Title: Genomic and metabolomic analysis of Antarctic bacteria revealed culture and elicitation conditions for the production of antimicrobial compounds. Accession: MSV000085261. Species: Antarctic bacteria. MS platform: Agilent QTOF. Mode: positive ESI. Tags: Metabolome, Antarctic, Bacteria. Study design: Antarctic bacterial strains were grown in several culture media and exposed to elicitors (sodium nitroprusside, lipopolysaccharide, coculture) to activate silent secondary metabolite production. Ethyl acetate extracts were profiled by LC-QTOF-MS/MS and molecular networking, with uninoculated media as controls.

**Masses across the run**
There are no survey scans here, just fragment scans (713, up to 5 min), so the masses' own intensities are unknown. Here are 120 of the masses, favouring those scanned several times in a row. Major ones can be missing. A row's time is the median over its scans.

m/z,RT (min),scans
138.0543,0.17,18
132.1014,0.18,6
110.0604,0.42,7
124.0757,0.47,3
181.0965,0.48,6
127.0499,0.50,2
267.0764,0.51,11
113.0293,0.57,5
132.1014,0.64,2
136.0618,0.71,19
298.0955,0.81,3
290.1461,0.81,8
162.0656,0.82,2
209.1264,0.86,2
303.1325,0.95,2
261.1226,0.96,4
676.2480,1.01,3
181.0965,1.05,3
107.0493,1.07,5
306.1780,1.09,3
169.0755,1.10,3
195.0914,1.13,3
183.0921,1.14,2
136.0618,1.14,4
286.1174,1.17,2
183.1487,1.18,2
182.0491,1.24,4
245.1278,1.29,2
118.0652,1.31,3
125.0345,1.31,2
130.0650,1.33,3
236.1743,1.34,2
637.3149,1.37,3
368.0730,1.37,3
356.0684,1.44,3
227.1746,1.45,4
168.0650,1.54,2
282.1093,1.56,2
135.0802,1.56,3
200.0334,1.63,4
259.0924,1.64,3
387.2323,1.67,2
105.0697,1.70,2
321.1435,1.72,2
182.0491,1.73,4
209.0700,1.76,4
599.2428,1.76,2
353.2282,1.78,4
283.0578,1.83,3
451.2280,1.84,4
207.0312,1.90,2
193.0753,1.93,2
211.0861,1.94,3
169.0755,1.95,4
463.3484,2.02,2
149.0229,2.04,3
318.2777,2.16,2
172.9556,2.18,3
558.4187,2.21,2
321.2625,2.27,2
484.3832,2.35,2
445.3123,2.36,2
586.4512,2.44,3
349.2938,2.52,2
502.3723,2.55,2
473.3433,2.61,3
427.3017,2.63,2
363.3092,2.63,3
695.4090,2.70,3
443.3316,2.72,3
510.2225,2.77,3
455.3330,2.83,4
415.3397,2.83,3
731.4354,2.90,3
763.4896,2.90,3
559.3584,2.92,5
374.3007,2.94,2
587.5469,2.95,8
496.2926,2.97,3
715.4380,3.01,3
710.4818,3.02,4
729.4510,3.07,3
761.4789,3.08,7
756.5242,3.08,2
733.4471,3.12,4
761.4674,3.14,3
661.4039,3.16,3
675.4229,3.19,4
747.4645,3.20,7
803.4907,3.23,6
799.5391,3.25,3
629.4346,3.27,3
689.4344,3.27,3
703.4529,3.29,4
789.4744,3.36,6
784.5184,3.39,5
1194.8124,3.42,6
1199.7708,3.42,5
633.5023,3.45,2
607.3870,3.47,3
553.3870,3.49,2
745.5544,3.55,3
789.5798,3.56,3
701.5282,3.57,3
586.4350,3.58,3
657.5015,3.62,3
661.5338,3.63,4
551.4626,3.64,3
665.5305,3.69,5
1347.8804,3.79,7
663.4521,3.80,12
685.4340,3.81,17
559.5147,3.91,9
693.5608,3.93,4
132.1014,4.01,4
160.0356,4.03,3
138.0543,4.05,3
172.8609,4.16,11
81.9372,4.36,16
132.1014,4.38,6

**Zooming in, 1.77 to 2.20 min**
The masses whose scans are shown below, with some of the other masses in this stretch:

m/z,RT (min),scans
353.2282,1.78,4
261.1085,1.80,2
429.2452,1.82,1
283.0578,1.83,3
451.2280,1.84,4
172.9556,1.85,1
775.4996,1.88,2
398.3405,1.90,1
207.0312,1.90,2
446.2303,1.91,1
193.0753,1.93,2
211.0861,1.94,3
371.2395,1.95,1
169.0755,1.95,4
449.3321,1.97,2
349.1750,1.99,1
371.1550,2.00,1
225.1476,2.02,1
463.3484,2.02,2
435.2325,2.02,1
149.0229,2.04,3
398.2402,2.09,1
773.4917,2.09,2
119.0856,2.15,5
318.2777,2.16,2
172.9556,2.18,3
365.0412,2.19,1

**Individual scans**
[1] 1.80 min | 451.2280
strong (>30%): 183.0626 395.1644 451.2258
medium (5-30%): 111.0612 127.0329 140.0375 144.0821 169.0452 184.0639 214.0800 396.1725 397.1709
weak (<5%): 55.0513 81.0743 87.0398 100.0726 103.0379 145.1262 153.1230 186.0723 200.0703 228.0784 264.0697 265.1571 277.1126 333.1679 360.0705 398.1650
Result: Ion C22H36NaO8+, likely [M+Na]+ of C22H36O8; structure open. This ion alone may not settle the call. (p = 0.83).
Annotated peaks: 103.0379 C4H7O3+ | 153.1230 C8H18NaO+ | 169.0452 C6H10NaO4+ | 183.0626 C7H12NaO4+ | 265.1571 C19H21O+ | 395.1644 C18H28NaO8+ | 451.2258 C22H36NaO8+ (precursor)

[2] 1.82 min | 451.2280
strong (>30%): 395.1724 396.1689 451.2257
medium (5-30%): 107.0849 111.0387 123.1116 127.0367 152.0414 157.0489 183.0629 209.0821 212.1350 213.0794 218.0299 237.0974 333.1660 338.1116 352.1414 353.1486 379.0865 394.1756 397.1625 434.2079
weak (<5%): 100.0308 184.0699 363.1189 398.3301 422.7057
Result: The ion is C22H36NaO8+. This ion alone may not settle the call.

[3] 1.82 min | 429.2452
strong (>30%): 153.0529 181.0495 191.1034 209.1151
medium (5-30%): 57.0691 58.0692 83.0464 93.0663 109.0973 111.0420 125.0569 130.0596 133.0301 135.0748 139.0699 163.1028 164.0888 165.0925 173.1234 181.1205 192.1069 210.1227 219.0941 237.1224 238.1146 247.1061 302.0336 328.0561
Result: Comes out with scan 1, and together they fit one molecule, C22H36O8, as [M+Na]+ there and [M+H]+ here. So this ion is probably C22H37O8+.
Annotated peaks: 57.0691 C4H9+ | 153.0529 C8H9O3+ | 181.0495 C9H9O4+ | 181.1205 C11H17O2+ | 209.1151 C12H17O3+

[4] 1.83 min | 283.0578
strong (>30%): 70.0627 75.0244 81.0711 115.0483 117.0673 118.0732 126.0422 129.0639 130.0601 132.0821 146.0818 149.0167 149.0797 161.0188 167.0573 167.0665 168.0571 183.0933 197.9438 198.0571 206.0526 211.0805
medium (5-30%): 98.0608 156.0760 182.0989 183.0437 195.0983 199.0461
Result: Fragments with one fitting formula: 115.0483 C4H7N2O2+, 81.0711 C6H9+. No confident formula. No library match.

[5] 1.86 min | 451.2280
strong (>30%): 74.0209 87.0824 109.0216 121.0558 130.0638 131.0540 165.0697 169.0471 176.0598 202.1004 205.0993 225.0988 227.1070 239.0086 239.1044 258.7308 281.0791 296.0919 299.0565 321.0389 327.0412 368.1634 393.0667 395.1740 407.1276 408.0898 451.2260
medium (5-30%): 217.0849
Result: The ion is C22H36NaO8+. This ion alone may not settle the call. Some main peaks are unassigned, so the spectrum may be mixed.

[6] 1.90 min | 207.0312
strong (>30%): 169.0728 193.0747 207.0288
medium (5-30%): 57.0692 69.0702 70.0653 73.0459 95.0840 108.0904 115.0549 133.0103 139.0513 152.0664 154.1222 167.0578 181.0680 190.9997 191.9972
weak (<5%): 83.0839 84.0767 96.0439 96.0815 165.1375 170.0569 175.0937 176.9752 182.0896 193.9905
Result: Fragments with one fitting formula: 69.0702 C5H9+, 57.0692 C4H9+. No confident formula. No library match.

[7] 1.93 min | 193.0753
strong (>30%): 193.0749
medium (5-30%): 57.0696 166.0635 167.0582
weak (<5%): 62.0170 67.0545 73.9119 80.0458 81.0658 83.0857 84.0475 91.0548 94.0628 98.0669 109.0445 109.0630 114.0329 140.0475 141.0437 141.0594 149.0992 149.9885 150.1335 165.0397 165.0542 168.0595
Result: Ion formula probably C13H9N2+.

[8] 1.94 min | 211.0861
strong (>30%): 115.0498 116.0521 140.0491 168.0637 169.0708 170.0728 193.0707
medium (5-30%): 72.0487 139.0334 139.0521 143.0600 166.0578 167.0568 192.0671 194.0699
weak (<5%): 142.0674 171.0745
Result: The ion is C13H11N2O+. This scan alone may not settle the call. Some main peaks are unassigned, so the spectrum may be mixed.

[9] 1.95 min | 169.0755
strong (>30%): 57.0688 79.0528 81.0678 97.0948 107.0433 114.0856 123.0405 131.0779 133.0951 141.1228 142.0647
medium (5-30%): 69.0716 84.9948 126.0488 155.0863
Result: Losses from the precursor: HCN to 142.0647. Fragments with one fitting formula: 57.0688 C4H9+. No confident formula. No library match.

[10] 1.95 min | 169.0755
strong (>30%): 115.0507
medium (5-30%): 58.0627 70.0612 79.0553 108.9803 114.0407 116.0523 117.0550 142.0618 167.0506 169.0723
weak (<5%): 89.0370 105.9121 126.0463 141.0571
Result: The ion is C11H9N2+. This scan alone may not settle the call. Some main peaks are unassigned, so the spectrum may be mixed.

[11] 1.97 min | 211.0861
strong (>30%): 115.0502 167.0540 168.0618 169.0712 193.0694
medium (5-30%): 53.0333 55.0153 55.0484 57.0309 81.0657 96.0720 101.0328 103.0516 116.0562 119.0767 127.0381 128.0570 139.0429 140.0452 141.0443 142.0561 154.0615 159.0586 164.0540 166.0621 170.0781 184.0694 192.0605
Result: The ion is C13H11N2O+. This scan alone may not settle the call. Some main peaks are unassigned, so the spectrum may be mixed.

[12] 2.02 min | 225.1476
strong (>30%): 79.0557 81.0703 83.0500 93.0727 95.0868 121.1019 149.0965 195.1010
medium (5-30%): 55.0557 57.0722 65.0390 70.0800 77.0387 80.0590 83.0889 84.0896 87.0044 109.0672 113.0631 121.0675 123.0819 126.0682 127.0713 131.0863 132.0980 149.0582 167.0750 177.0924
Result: Ion formula probably C13H21O3+.

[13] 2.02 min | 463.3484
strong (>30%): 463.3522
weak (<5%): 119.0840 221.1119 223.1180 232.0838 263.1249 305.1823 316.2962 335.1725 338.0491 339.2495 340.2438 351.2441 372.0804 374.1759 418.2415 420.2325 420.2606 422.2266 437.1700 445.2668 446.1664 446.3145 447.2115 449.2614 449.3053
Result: Ion formula probably C25H48N2NaO4+. This ion alone may not settle the call.

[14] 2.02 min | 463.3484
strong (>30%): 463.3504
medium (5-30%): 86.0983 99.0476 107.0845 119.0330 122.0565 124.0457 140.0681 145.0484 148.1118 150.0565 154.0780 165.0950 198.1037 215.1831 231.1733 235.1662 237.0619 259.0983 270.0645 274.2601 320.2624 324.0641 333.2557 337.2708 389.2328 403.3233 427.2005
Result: Ion formula probably C25H48N2NaO4+. This ion alone may not settle the call.

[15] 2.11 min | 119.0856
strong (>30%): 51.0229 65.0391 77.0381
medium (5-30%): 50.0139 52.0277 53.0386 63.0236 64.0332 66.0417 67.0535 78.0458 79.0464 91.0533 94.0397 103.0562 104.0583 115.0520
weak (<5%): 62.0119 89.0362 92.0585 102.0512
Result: The ion is C9H11+. (p = 0.99).
Annotated peaks: 51.0229 C4H3+ | 53.0386 C4H5+ | 63.0236 C5H3+ | 65.0391 C5H5+ | 67.0535 C5H7+ | 77.0381 C6H5+ | 91.0533 C7H7+

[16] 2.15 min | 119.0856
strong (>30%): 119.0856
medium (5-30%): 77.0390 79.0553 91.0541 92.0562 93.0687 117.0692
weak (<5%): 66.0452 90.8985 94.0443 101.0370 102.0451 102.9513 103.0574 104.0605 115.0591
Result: The ion is C9H11+. May be an in-source fragment. (p = 0.98).
Annotated peaks: 77.0390 C6H5+ | 79.0553 C6H7+ | 91.0541 C7H7+ | 93.0687 C7H9+ | 119.0856 C9H11+ (precursor)

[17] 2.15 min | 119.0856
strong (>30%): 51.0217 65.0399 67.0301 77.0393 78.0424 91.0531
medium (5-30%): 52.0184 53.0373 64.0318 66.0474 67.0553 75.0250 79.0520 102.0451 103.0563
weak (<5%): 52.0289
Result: The ion is C9H11+. (p = 0.99).
Annotated peaks: 51.0217 C4H3+ | 53.0373 C4H5+ | 65.0399 C5H5+ | 67.0553 C5H7+ | 77.0393 C6H5+ | 91.0531 C7H7+

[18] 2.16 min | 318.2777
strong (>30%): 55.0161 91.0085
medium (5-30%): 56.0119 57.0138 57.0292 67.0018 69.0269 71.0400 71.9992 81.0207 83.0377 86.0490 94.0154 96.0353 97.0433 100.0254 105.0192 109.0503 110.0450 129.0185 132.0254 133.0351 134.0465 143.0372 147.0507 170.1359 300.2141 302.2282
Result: The ion is C21H36NO+. This scan alone may not settle the call. Some main peaks are unassigned, so the spectrum may be mixed.

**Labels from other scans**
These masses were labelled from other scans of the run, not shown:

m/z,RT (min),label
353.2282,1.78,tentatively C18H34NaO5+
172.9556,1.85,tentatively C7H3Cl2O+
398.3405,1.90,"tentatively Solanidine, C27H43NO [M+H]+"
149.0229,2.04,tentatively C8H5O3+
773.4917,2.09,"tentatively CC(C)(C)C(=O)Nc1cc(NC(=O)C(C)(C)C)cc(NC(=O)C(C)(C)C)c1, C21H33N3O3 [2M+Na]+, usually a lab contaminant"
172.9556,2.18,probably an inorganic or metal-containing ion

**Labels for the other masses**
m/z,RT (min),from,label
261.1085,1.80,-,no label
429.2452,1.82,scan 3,probably C22H36O8 [M+H]+
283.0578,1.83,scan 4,no label
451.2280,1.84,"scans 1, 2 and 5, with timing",probably [M+Na]+ of the molecule that gives 429.2452 (C22H36O8)
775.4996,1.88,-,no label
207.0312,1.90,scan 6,no label
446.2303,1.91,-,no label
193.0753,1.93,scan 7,tentatively C13H9N2+
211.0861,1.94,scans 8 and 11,probably C13H11N2O+ (the spectrum may be mixed)
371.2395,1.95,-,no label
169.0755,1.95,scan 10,probably C11H9N2+ (the spectrum may be mixed)
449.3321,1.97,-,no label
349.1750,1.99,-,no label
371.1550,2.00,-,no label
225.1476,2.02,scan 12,tentatively C13H21O3+
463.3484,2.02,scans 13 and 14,tentatively C25H48N2NaO4+
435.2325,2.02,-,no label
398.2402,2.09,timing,"probably [M+Na]+ of the molecule that gives 773.4917 (C21H33N3O3), usually a lab contaminant"
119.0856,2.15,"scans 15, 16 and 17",C9H11+
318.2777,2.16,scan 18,probably C21H36NO+ (the spectrum may be mixed)
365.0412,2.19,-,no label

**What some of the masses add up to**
- At 1.82 min, 2 masses probably come from one molecule, C22H36O8: 429.2452 [M+H]+ and 451.2280 [M+Na]+.
- At 2.09 min, 2 masses probably come from one molecule, tentatively CC(C)(C)C(=O)Nc1cc(NC(=O)C(C)(C)C)cc(NC(=O)C(C)(C)C)c1 (C21H33N3O3), usually a lab contaminant: 773.4917 [2M+Na]+ and 398.2402 [M+Na]+.